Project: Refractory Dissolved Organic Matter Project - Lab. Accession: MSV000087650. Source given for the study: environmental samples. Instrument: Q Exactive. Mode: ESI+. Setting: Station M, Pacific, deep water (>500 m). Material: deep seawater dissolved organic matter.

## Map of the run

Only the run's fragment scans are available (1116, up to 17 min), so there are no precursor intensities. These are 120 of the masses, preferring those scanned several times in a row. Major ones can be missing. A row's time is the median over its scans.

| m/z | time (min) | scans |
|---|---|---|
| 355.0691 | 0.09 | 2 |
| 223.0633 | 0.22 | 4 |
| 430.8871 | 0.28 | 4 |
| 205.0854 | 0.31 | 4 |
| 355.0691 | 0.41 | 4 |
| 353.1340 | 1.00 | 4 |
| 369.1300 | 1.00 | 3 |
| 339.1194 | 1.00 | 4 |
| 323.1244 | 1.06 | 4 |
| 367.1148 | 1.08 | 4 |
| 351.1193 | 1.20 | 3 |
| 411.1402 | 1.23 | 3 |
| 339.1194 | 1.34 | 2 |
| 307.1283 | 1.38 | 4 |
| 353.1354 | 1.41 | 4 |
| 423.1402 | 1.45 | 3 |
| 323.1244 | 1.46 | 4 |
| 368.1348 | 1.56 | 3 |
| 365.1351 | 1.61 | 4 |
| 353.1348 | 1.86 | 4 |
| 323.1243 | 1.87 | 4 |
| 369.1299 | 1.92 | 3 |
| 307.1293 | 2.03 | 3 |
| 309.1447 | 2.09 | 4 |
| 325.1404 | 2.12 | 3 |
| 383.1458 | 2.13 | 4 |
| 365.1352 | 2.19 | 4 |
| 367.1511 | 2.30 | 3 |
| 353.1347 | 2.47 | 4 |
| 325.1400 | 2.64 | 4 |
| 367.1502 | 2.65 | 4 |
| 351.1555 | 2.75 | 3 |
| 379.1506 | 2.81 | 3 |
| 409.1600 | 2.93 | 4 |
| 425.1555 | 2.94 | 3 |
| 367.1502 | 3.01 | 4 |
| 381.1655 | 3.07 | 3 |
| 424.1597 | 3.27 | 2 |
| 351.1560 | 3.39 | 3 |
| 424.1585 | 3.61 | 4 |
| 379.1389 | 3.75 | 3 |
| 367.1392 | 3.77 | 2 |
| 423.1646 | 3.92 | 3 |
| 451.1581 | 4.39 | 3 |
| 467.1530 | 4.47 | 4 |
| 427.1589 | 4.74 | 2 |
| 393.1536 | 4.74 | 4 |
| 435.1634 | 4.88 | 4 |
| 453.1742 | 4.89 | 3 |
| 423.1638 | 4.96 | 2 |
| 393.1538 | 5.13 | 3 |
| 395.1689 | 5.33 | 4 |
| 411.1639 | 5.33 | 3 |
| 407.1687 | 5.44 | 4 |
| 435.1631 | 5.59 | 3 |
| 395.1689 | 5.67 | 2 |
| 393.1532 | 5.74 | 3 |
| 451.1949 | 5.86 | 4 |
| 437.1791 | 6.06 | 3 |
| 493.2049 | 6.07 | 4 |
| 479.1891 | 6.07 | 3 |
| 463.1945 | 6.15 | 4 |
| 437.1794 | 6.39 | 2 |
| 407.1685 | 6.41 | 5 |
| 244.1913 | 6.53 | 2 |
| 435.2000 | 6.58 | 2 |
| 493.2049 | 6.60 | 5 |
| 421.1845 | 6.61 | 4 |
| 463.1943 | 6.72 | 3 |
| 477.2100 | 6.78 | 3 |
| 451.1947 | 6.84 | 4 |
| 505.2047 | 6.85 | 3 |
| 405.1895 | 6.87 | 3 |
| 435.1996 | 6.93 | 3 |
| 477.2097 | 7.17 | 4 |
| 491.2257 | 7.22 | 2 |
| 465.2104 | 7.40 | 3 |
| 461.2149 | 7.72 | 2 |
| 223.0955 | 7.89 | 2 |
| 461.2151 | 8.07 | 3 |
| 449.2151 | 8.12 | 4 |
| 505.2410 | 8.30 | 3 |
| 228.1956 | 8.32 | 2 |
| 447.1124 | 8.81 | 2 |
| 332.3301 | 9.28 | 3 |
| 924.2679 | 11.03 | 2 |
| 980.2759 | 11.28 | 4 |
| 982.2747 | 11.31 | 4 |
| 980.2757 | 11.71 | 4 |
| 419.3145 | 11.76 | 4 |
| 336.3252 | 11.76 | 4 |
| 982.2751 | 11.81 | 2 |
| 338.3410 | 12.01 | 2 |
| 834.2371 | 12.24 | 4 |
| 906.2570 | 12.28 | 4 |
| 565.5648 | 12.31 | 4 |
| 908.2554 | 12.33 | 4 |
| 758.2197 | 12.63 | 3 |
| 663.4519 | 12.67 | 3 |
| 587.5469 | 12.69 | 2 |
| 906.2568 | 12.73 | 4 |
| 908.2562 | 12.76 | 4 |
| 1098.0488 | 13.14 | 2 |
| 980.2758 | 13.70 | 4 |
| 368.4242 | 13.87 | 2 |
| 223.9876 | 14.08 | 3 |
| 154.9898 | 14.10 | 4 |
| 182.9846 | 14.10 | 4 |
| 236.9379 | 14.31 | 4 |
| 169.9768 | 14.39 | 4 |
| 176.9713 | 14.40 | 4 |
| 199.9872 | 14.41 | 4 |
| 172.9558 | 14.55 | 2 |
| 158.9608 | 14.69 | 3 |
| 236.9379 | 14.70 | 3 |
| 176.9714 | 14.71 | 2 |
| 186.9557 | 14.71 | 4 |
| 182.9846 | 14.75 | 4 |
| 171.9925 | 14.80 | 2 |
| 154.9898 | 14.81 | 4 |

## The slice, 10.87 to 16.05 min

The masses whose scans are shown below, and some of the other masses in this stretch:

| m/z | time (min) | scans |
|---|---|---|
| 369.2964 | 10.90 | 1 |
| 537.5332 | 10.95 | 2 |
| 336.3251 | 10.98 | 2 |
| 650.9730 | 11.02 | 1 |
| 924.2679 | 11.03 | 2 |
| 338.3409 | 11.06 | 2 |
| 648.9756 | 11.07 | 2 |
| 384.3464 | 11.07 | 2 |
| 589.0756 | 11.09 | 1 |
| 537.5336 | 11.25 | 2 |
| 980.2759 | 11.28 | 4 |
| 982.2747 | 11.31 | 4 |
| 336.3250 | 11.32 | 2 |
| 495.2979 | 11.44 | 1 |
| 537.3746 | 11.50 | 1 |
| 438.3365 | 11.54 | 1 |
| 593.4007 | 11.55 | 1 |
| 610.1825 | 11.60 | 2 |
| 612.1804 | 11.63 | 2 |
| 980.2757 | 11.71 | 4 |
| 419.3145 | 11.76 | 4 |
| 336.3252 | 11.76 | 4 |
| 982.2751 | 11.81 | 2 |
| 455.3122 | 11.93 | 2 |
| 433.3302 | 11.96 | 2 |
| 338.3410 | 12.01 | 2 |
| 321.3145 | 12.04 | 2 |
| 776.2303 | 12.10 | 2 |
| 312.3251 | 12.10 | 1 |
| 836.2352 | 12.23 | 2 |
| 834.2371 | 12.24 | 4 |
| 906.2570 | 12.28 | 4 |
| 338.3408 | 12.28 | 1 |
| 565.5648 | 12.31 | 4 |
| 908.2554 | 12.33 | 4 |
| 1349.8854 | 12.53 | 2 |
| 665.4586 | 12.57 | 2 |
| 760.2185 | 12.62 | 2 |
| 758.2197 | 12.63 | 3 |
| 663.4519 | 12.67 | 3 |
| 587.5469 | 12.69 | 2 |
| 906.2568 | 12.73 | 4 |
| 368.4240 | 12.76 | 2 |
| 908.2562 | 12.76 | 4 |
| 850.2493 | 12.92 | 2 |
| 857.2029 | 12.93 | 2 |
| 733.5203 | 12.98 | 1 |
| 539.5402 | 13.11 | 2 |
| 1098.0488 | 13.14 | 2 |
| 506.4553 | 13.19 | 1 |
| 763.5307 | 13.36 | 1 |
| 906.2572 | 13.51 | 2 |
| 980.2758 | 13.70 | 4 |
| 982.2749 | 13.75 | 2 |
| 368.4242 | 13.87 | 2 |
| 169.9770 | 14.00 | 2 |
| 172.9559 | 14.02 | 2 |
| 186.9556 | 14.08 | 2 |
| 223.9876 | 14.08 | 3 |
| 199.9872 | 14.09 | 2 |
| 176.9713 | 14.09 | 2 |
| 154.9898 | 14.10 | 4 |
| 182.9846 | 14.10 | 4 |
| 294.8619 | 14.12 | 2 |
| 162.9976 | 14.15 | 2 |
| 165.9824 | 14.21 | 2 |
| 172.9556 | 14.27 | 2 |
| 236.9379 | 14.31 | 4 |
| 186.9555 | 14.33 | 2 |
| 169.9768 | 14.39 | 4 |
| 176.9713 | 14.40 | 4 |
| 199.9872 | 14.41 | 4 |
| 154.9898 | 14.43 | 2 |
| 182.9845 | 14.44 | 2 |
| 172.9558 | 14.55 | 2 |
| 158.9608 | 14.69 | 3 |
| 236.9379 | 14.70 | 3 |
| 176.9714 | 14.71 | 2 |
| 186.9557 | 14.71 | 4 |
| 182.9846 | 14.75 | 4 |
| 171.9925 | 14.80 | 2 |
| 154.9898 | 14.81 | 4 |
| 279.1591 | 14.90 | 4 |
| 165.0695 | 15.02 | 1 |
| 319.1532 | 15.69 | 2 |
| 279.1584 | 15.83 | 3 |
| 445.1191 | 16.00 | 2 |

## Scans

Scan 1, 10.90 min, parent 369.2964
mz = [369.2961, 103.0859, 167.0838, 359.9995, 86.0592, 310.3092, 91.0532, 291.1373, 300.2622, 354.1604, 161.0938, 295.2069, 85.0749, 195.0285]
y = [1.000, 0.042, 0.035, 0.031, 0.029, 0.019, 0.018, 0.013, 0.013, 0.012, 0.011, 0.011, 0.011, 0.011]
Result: Tentative composition C20H42NaO4+. This ion alone may not settle the call.

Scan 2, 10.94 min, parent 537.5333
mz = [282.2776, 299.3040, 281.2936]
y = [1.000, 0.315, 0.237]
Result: [M+H]+ of C34H68N2O2; probably N-[2-(hexadecanoylamino)ethyl]hexadecanamide, CCCCCCCCCCCCCCCC(=O)NCCNC(=O)CCCCCCCCCCCCCCC or a near isomer. (p = 0.73).
Peak assignments: 299.3040 C18H39N2O+; 282.2776 C18H36NO+; 281.2936 C18H37N2+

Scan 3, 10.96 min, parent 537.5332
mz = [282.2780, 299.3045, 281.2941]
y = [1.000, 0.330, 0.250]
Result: [M+H]+ of C34H68N2O2; probably N-[2-(hexadecanoylamino)ethyl]hexadecanamide, CCCCCCCCCCCCCCCC(=O)NCCNC(=O)CCCCCCCCCCCCCCC or a near isomer. (p = 0.73). Class: Fatty Acyls.
Peak assignments: 299.3045 C18H39N2O+; 282.2780 C18H36NO+; 281.2941 C18H37N2+

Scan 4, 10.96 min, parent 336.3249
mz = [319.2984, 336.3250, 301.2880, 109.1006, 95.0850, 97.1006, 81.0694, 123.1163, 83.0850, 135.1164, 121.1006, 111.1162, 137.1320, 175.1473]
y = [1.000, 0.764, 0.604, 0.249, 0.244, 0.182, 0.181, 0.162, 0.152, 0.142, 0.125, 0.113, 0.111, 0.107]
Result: Ion formula C22H42NO+; adduct and structure open. (p = 0.99).
Peak assignments: 336.3250 C22H42NO+ (precursor); 319.2984 C22H39O+ (loss of NH3); 301.2880 C22H37+ (loss of H2O + NH3); 175.1473 C13H19+; 137.1320 C10H17+ (loss of C12H25NO); 135.1164 C10H15+; 123.1163 C9H15+; 121.1006 C9H13+; 111.1162 C8H15+; 109.1006 C8H13+; 97.1006 C7H13+; 95.0850 C7H11+; 83.0850 C6H11+; 81.0694 C6H9+

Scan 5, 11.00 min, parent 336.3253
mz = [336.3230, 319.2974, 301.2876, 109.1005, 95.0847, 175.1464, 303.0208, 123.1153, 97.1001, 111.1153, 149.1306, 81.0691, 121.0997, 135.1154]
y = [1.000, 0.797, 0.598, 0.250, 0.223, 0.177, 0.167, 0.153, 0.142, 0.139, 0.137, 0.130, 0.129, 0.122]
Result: A weak lead: FA 22:2 amide, C22H41NO, [M+H]+. (p = 0.59).
Peak assignments: 336.3230 C22H42NO+ (precursor); 319.2974 C22H39O+ (loss of NH3); 301.2876 C22H37+ (loss of H2O + NH3); 175.1464 C13H19+; 135.1154 C10H15+; 123.1153 C9H15+; 121.0997 C9H13+; 111.1153 C8H15+; 109.1005 C8H13+; 97.1001 C7H13+; 95.0847 C7H11+; 81.0691 C6H9+

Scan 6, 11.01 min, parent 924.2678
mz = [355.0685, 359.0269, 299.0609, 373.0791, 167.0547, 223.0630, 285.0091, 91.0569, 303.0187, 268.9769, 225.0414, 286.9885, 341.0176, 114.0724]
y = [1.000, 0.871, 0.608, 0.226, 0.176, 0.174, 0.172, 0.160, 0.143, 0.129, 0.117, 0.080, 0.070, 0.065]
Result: Likely siloxane background ion. (p = 0.95)

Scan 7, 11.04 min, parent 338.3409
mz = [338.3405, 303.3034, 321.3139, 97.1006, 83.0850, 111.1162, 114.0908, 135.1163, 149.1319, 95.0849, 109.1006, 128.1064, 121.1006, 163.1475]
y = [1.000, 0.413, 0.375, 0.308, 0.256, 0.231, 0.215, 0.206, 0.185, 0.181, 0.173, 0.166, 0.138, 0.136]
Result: Ion formula C22H44NO+; adduct and structure open. (p = 1.00). Class: Fatty Acyls.
Peak assignments: 338.3405 C22H44NO+ (precursor); 321.3139 C22H41O+ (loss of NH3); 303.3034 C22H39+ (loss of H2O + NH3); 163.1475 C12H19+; 149.1319 C11H17+; 135.1163 C10H15+; 128.1064 C7H14NO+; 121.1006 C9H13+; 114.0908 C6H12NO+; 111.1162 C8H15+; 109.1006 C8H13+; 97.1006 C7H13+; 95.0849 C7H11+; 83.0850 C6H11+

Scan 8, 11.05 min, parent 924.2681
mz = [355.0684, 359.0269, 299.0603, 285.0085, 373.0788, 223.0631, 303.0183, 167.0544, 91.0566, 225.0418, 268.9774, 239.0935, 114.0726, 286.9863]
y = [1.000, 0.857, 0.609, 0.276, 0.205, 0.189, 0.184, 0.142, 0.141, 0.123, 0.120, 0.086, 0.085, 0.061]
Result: Likely siloxane background ion. (p = 0.95)

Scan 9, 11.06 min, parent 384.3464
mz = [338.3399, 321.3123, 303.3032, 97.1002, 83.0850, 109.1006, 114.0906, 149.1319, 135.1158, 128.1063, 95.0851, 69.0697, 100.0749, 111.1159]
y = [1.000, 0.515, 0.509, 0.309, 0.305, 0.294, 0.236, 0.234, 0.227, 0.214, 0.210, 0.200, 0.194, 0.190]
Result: Likely formula C23H45NO3 ([M+H]+, ion C23H46NO3+). (p = 0.93).
Peak assignments: 338.3399 C22H44NO+ (loss of CH2O2); 321.3123 C22H41O+ (loss of CH5NO2); 303.3032 C22H39+; 149.1319 C11H17+; 135.1158 C10H15+; 128.1063 C7H14NO+; 114.0906 C6H12NO+; 111.1159 C8H15+; 109.1006 C8H13+; 100.0749 C5H10NO+; 97.1002 C7H13+; 95.0851 C7H11+; 83.0850 C6H11+; 69.0697 C5H9+
Structure candidates for C23H45NO3 [M+H]+, most likely first: 23-amino-23-oxotricosanoic acid, NC(=O)CCCCCCCCCCCCCCCCCCCCCC(=O)O 14%; other 86%

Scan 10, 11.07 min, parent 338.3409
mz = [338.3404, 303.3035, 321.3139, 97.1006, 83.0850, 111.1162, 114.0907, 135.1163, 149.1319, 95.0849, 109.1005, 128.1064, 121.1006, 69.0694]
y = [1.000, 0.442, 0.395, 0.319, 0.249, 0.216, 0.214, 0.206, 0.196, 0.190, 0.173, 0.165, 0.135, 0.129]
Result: Ion formula C22H44NO+; adduct and structure open. (p = 1.00). Class: Fatty Acyls.
Peak assignments: 338.3404 C22H44NO+ (precursor); 321.3139 C22H41O+ (loss of NH3); 303.3035 C22H39+ (loss of H2O + NH3); 149.1319 C11H17+; 135.1163 C10H15+; 128.1064 C7H14NO+; 121.1006 C9H13+; 114.0907 C6H12NO+; 111.1162 C8H15+; 109.1005 C8H13+; 97.1006 C7H13+; 95.0849 C7H11+; 83.0850 C6H11+; 69.0694 C5H9+

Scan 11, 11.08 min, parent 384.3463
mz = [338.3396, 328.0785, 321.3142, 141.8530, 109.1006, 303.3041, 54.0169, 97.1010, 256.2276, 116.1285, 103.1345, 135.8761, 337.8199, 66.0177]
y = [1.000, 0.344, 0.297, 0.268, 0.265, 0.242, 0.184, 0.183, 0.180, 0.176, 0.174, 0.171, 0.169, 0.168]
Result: Ion formula C23H46NO3+; adduct and structure open.

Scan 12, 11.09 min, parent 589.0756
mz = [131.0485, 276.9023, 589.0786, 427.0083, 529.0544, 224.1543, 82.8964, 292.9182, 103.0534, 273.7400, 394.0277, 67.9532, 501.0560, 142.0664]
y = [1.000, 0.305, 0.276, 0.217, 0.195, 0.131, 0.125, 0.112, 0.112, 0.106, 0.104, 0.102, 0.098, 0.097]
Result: Neutral losses: C2H4O2 to 529.0544. By mass alone: 103.0534 C8H7+. No formula scored well. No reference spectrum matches.

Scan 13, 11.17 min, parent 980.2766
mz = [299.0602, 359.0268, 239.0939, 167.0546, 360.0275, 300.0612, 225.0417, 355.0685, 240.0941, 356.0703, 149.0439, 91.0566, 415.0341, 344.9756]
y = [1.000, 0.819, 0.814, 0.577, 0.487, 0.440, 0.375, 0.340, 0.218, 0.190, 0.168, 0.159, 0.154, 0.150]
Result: Likely siloxane background ion. (p = 0.95)

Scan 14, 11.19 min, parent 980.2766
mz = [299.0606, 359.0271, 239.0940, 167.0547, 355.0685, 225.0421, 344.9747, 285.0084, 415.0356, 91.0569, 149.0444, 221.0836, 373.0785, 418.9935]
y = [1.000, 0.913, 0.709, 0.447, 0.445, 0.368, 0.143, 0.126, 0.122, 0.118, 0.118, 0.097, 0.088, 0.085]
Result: Likely siloxane background ion. (p = 0.95)

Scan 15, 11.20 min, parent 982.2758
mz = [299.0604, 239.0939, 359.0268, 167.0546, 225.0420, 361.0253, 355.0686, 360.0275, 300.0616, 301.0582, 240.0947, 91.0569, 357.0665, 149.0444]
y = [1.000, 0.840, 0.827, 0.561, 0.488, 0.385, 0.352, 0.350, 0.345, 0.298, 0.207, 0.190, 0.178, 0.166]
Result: Likely siloxane background ion. (p = 0.95)

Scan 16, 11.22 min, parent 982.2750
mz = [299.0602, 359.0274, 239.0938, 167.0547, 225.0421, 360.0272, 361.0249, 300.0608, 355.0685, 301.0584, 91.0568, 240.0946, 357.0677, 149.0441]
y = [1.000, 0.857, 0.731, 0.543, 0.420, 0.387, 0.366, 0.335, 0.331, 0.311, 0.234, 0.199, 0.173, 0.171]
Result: Likely siloxane background ion. (p = 0.95)

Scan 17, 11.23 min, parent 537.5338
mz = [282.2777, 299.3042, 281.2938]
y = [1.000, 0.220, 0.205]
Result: [M+H]+ of C34H68N2O2; probably N-[2-(hexadecanoylamino)ethyl]hexadecanamide, CCCCCCCCCCCCCCCC(=O)NCCNC(=O)CCCCCCCCCCCCCCC or a near isomer. (p = 0.73). Class: Fatty Acyls.
Peak assignments: 299.3042 C18H39N2O+; 282.2777 C18H36NO+; 281.2938 C18H37N2+

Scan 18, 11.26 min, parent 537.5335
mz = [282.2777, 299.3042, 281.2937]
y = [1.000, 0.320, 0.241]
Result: [M+H]+ of C34H68N2O2; probably N-[2-(hexadecanoylamino)ethyl]hexadecanamide, CCCCCCCCCCCCCCCC(=O)NCCNC(=O)CCCCCCCCCCCCCCC or a near isomer. (p = 0.73). Class: Fatty Acyls.
Peak assignments: 299.3042 C18H39N2O+; 282.2777 C18H36NO+; 281.2937 C18H37N2+

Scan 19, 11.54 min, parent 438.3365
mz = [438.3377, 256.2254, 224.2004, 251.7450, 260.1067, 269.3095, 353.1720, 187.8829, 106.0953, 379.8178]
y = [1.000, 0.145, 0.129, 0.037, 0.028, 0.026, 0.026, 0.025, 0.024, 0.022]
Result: Candidate ion formulas, none certain: C29H44NO2+, score 0.54. If C29H44NO2+: fragment formulas: 256.2254 C15H30NO2+, 224.2004 C14H26NO+. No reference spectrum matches.

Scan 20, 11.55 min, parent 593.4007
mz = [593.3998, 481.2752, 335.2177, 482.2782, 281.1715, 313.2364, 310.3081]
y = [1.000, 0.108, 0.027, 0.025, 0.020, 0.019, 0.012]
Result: Likely formula C32H58O8 ([M+Na]+, ion C32H58NaO8+). (p = 0.98). Class: Fatty Acyls.
Peak assignments: 593.3998 C32H58NaO8+ (precursor); 481.2752 C24H42NaO8+ (loss of C8H16); 335.2177 C18H32NaO4+; 313.2364 C18H33O4+; 281.1715 C14H26NaO4+

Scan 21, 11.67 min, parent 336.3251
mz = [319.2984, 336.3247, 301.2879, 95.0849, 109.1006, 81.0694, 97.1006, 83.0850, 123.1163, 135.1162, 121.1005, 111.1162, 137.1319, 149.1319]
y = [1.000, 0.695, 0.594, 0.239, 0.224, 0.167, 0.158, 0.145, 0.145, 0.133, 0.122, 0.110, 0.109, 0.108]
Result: Ion formula C22H42NO+; adduct and structure open. (p = 0.98).
Peak assignments: 336.3247 C22H42NO+ (precursor); 319.2984 C22H39O+ (loss of NH3); 301.2879 C22H37+ (loss of H2O + NH3); 149.1319 C11H17+ (loss of C11H25NO); 137.1319 C10H17+ (loss of C12H25NO); 135.1162 C10H15+; 123.1163 C9H15+; 121.1005 C9H13+; 111.1162 C8H15+; 109.1006 C8H13+; 97.1006 C7H13+; 95.0849 C7H11+; 83.0850 C6H11+; 81.0694 C6H9+

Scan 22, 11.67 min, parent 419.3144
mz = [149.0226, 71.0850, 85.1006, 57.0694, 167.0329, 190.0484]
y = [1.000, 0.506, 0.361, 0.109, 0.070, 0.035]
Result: Formula only (level 4): C26H42O4, [M+H]+.
Peak assignments: 167.0329 C8H7O4+; 149.0226 C8H5O3+; 85.1006 C6H13+; 71.0850 C5H11+; 57.0694 C4H9+

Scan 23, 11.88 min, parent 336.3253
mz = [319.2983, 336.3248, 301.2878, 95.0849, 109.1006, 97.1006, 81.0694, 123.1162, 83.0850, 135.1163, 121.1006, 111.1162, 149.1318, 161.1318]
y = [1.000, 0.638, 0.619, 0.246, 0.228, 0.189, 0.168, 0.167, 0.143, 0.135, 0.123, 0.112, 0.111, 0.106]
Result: Ion formula C22H42NO+; adduct and structure open. (p = 0.99).
Peak assignments: 336.3248 C22H42NO+ (precursor); 319.2983 C22H39O+ (loss of NH3); 301.2878 C22H37+ (loss of H2O + NH3); 161.1318 C12H17+; 149.1318 C11H17+ (loss of C11H25NO); 135.1163 C10H15+; 123.1162 C9H15+; 121.1006 C9H13+; 111.1162 C8H15+; 109.1006 C8H13+; 97.1006 C7H13+; 95.0849 C7H11+; 83.0850 C6H11+; 81.0694 C6H9+

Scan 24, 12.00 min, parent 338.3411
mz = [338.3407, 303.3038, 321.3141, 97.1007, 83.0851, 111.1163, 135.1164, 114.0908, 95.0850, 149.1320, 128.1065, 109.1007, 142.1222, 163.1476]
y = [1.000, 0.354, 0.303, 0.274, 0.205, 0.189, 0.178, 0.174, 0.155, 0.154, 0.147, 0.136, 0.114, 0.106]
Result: Likely formula C22H43NO ([M+H]+, ion C22H44NO+). (p = 0.98). Class: Fatty Acyls.
Peak assignments: 338.3407 C22H44NO+ (precursor); 321.3141 C22H41O+ (loss of NH3); 303.3038 C22H39+ (loss of H2O + NH3); 163.1476 C12H19+; 149.1320 C11H17+; 142.1222 C8H16NO+ (loss of C14H28); 135.1164 C10H15+; 128.1065 C7H14NO+; 114.0908 C6H12NO+; 111.1163 C8H15+; 109.1007 C8H13+; 97.1007 C7H13+; 95.0850 C7H11+; 83.0851 C6H11+

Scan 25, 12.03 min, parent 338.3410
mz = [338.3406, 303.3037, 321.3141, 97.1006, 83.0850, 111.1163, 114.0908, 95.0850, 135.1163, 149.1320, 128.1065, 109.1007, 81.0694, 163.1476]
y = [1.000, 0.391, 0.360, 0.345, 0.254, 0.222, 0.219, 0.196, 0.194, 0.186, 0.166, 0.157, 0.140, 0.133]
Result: Likely formula C22H43NO ([M+H]+, ion C22H44NO+). (p = 0.99). Class: Fatty Acyls.
Peak assignments: 338.3406 C22H44NO+ (precursor); 321.3141 C22H41O+ (loss of NH3); 303.3037 C22H39+ (loss of H2O + NH3); 163.1476 C12H19+; 149.1320 C11H17+; 135.1163 C10H15+; 128.1065 C7H14NO+; 114.0908 C6H12NO+; 111.1163 C8H15+; 109.1007 C8H13+; 97.1006 C7H13+; 95.0850 C7H11+; 83.0850 C6H11+; 81.0694 C6H9+

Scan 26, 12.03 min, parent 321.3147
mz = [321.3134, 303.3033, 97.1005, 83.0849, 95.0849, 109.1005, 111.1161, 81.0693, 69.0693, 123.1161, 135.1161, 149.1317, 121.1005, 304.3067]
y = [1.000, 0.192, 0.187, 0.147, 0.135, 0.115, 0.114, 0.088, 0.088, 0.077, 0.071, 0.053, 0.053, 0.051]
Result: Appears at about the same time as scan 24, and the two masses fit one molecule, C22H43NO, as [M+H]+ there and [M+H-NH3]+ here. That would make the ion C22H41O+.
Peak assignments: 321.3134 C22H41O+ (precursor); 303.3033 C22H39+ (loss of H2O); 149.1317 C11H17+ (loss of C11H24O); 135.1161 C10H15+ (loss of C12H26O); 123.1161 C9H15+ (loss of C13H26O); 121.1005 C9H13+; 111.1161 C8H15+; 109.1005 C8H13+; 97.1005 C7H13+; 95.0849 C7H11+; 83.0849 C6H11+; 81.0693 C6H9+; 69.0693 C5H9+

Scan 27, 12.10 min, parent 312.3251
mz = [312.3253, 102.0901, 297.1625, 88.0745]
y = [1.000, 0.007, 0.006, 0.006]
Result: Likely formula C20H41NO ([M+H]+, ion C20H42NO+). (p = 0.91).
Peak assignments: 312.3253 C20H42NO+ (precursor); 102.0901 C5H12NO+; 88.0745 C4H10NO+
Structure candidates for C20H41NO [M+H]+, most likely first: 4-hexadecylmorpholine, CCCCCCCCCCCCCCCCN1CCOCC1 47%; 2-hexadecyloxazinane, CCCCCCCCCCCCCCCCN1CCCCO1 9%; Icosanamide, CCCCCCCCCCCCCCCCCCCC(N)=O 9%; other 35%

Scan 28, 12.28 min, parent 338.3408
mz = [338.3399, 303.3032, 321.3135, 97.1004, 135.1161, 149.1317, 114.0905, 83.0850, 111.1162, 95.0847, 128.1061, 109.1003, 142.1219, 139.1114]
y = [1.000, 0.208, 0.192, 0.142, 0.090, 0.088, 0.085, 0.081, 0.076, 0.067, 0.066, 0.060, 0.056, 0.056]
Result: Likely formula C22H43NO ([M+H]+, ion C22H44NO+). (p = 0.99).
Peak assignments: 338.3399 C22H44NO+ (precursor); 321.3135 C22H41O+ (loss of NH3); 303.3032 C22H39+ (loss of H2O + NH3); 149.1317 C11H17+; 142.1219 C8H16NO+ (loss of C14H28); 139.1114 C9H15O+ (loss of C13H29N); 135.1161 C10H15+; 128.1061 C7H14NO+; 114.0905 C6H12NO+; 111.1162 C8H15+; 109.1003 C8H13+; 97.1004 C7H13+; 95.0847 C7H11+; 83.0850 C6H11+

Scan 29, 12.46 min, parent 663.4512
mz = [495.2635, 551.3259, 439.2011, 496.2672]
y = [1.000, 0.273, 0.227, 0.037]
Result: Tris(2,4-di-tert-butylphenyl)phosphate, C42H63O4P, [M+H]+, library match (level 2). SMILES CC(C)(C)c1ccc(OP(=O)(Oc2ccc(C(C)(C)C)cc2C(C)(C)C)Oc2ccc(C(C)(C)C)cc2C(C)(C)C)c(C(C)(C)C)c1.
Peak assignments: 551.3259 C34H48O4P+ (loss of C8H16); 495.2635 C30H40O4P+ (loss of C12H24); 439.2011 C26H32O4P+

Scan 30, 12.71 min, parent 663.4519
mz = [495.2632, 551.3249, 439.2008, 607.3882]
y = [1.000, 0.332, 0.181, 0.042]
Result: Neutral formula C42H63O4P ([M+H]+); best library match Tris(2,4-di-tert-butylphenyl)phosphate, SMILES CC(C)(C)c1ccc(OP(=O)(Oc2ccc(C(C)(C)C)cc2C(C)(C)C)Oc2ccc(C(C)(C)C)cc2C(C)(C)C)c(C(C)(C)C)c1. Regioisomers cannot be ruled out by MS2. Belongs to Organic phosphoric acids and derivatives.
Peak assignments: 607.3882 C38H56O4P+ (loss of C4H8); 551.3249 C34H48O4P+ (loss of C8H16); 495.2632 C30H40O4P+ (loss of C12H24); 439.2008 C26H32O4P+

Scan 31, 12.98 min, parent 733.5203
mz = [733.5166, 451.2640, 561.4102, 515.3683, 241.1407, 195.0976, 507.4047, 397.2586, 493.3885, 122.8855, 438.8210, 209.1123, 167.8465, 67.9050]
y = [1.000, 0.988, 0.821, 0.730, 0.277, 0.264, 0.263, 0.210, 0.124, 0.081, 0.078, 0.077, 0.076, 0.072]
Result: Likely formula C41H74O9 ([M+Na]+, ion C41H74NaO9+). (p = 0.96).
Peak assignments: 733.5166 C41H74NaO9+ (precursor); 515.3683 C30H52NaO5+; 451.2640 C23H40NaO7+; 241.1407 C11H22NaO4+; 195.0976 C9H16NaO3+

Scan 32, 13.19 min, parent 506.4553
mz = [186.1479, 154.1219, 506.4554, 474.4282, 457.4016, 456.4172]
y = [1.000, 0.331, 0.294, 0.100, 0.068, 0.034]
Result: Ion formula C32H60NO3+; adduct and structure open. (p = 0.99).
Peak assignments: 506.4554 C32H60NO3+ (precursor); 474.4282 C31H56NO2+ (loss of CH4O); 457.4016 C31H53O2+; 186.1479 C10H20NO2+; 154.1219 C9H16NO+

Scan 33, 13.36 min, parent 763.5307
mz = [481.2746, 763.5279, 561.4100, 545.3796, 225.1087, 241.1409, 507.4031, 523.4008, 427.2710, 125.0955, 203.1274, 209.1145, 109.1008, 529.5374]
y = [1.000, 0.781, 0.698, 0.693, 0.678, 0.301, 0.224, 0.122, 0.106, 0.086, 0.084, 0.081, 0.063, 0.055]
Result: By mass alone: 125.0955 C8H13O+, 109.1008 C8H13+. No formula scored well. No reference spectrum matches.

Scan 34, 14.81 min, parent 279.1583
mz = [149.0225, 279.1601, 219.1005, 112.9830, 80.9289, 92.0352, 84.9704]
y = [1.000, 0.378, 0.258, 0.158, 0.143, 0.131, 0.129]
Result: Likely formula C16H22O4 ([M+H]+, ion C16H23O4+). (p = 0.91). Class: Benzene and substituted derivatives.
Peak assignments: 279.1601 C16H23O4+ (precursor); 219.1005 C13H15O3+ (loss of C3H8O); 149.0225 C8H5O3+ (loss of C8H18O)
Structure candidates for C16H22O4 [M+H]+, most likely first: Octyl hydrogen phthalate, CCCCCCCCOC(=O)c1ccccc1C(=O)O 20%; Diisobutyl phthalate, CC(C)COC(=O)c1ccccc1C(=O)OCC(C)C 4%; MEHP, CCCCC(CC)COC(=O)c1ccccc1C(=O)O 4%; Dibutyl phthalate, CCCCOC(=O)c1ccccc1C(=O)OCCCC 4%; other 68%

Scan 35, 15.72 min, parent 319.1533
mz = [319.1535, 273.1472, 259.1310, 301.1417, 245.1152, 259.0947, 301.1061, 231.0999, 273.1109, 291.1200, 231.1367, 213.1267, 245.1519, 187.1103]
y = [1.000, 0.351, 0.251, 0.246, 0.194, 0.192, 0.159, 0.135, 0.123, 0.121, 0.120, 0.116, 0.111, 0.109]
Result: Likely formula C18H22O5 ([M+H]+, ion C18H23O5+). (p = 0.77).
Peak assignments: 319.1535 C18H23O5+ (precursor); 301.1417 C18H21O4+ (loss of H2O); 291.1200 C16H19O5+ (loss of C2H4); 273.1472 C17H21O3+ (loss of CH2O2); 273.1109 C16H17O4+ (loss of C2H6O); 259.1310 C16H19O3+ (loss of C2H4O2); 259.0947 C15H15O4+ (loss of C3H8O); 245.1519 C16H21O2+ (loss of C2H2O3); 245.1152 C15H17O3+ (loss of C3H6O2); 231.1367 C15H19O2+ (loss of C3H4O3); 231.0999 C14H15O3+ (loss of C4H8O2); 213.1267 C15H17O+ (loss of C3H6O4); 187.1103 C13H15O+ (loss of C5H8O4)

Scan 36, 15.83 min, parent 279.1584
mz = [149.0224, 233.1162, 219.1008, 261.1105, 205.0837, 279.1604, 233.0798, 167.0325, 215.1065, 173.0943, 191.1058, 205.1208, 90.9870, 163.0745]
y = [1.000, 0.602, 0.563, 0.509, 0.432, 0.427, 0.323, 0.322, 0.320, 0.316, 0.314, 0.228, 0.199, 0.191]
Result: Ion formula C16H23O4+; adduct and structure open. (p = 1.00).
Peak assignments: 279.1604 C16H23O4+ (precursor); 233.1162 C14H17O3+ (loss of C2H6O); 219.1008 C13H15O3+ (loss of C3H8O); 215.1065 C14H15O2+; 205.1208 C13H17O2+ (loss of C3H6O2); 191.1058 C12H15O2+ (loss of C4H8O2); 173.0943 C12H13O+ (loss of C4H10O3); 167.0325 C8H7O4+ (loss of C8H16); 163.0745 C10H11O2+ (loss of C6H12O2); 149.0224 C8H5O3+ (loss of C8H18O)
Structure candidates for C16H22O4 [M+H]+, most likely first: Dibutyl phthalate, CCCCOC(=O)c1ccccc1C(=O)OCCCC 7%; Octyl hydrogen phthalate, CCCCCCCCOC(=O)c1ccccc1C(=O)O 3%; CC(C)c1cc2c(cc1CCCC(=O)O)OCCCO2 3%; other 87%

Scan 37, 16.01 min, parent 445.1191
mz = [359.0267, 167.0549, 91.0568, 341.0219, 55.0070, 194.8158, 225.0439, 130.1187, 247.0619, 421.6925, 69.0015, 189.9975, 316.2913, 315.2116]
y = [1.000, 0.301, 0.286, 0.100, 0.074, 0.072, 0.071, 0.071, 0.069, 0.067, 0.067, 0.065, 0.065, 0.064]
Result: Likely siloxane background ion. (p = 0.59)

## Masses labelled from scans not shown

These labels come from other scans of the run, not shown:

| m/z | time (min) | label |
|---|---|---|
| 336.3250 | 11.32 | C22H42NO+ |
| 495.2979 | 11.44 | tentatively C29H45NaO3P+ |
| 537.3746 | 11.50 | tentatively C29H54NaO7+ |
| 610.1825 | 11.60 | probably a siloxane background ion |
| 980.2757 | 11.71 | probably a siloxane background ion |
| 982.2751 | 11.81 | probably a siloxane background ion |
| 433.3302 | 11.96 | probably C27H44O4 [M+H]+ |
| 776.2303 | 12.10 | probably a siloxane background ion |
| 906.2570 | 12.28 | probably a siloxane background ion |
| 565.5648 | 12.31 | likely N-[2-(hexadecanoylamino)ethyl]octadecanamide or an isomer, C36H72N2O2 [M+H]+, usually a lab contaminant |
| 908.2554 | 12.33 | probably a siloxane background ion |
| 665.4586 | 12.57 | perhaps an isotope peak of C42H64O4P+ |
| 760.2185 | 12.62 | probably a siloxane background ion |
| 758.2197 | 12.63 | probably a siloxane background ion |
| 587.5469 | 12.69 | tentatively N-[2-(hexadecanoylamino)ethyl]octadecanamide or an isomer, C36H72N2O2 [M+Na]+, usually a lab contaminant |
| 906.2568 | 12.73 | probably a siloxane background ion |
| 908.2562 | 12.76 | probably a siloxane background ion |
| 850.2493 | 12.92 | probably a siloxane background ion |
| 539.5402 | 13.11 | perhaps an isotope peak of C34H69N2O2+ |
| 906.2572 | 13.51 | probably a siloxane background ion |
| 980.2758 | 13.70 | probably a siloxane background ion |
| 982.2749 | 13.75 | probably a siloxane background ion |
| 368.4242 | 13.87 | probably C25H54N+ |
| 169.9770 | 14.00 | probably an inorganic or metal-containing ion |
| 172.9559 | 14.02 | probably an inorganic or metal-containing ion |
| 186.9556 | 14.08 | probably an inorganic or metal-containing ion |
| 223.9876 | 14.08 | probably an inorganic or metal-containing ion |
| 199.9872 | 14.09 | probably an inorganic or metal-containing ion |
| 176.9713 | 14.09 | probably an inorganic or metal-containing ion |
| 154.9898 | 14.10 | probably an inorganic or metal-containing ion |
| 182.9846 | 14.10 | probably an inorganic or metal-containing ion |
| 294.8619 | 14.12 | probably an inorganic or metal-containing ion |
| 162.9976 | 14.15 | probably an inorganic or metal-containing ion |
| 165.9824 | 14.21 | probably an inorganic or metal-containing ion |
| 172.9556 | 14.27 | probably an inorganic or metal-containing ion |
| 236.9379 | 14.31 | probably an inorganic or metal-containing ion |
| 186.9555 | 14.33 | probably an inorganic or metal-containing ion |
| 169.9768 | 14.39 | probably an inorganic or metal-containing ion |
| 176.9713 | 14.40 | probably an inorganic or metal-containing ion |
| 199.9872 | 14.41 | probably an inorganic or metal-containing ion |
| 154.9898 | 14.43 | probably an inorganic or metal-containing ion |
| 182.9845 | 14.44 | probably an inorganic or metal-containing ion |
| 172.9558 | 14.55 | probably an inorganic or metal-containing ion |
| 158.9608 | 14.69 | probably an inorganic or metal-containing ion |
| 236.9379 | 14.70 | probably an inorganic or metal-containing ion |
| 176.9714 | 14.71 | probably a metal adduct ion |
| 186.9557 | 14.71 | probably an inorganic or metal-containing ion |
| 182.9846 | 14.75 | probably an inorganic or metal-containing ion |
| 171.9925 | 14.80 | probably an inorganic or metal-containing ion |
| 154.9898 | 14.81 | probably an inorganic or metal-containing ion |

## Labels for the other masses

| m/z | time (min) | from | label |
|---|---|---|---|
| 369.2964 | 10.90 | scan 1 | tentatively C20H42NaO4+ |
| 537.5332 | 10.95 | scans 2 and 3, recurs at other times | likely N-[2-(hexadecanoylamino)ethyl]hexadecanamide or an isomer, C34H68N2O2 [M+H]+, usually a lab contaminant (perhaps background, or a peak's tail) |
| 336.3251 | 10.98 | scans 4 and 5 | tentatively FA 22:2 amide, C22H41NO [M+H]+, usually a lab contaminant |
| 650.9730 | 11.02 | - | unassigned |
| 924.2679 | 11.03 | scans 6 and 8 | probably a siloxane background ion |
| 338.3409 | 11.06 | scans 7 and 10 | C22H44NO+ |
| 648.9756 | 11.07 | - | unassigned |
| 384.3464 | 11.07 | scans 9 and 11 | probably C23H45NO3 [M+H]+ |
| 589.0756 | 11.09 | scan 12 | unassigned |
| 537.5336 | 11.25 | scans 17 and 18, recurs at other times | likely N-[2-(hexadecanoylamino)ethyl]hexadecanamide or an isomer, C34H68N2O2 [M+H]+, usually a lab contaminant (perhaps background, or a peak's tail) |
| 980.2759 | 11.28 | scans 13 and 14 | probably a siloxane background ion |
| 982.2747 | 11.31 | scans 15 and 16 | probably a siloxane background ion |
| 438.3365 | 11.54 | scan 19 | unassigned |
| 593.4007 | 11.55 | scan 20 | probably C32H58O8 [M+Na]+ |
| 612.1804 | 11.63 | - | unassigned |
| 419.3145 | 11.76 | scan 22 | probably C26H42O4 [M+H]+ |
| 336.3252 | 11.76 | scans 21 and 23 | C22H42NO+ |
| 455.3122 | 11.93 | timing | probably [M+Na]+ of the molecule that gives 433.3302 (C27H44O4) |
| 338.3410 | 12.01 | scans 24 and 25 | probably C22H43NO [M+H]+ |
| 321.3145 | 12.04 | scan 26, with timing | probably [M+H-NH3]+ of the molecule that gives 338.3410 (C22H43NO) |
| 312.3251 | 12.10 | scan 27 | probably C20H41NO [M+H]+ |
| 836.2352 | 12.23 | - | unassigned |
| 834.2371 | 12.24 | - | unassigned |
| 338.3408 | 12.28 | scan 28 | probably C22H43NO [M+H]+ |
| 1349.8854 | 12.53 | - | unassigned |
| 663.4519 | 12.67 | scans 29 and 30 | putatively Tris(2,4-di-tert-butylphenyl)phosphate, C42H63O4P [M+H]+, usually a lab contaminant |
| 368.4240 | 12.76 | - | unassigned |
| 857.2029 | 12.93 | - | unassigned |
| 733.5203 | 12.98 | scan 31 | probably C41H74O9 [M+Na]+ |
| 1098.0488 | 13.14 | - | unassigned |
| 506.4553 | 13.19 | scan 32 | C32H60NO3+ |
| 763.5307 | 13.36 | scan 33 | unassigned |
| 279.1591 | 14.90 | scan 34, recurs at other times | probably C16H22O4 [M+H]+ (perhaps background, or a peak's tail) |
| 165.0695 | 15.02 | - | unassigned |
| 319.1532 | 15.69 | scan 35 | probably C18H22O5 [M+H]+ |
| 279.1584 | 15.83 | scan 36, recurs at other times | C16H23O4+ (perhaps background, or a peak's tail) |
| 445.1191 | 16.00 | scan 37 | probably a siloxane background ion |

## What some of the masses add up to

- At 11.96 min, 2 masses probably come from one molecule, C27H44O4: 433.3302 [M+H]+ and 455.3122 [M+Na]+.
- At 12.01 min, 2 masses probably come from one molecule, C22H43NO: 338.3410 [M+H]+ and 321.3145 [M+H-NH3]+.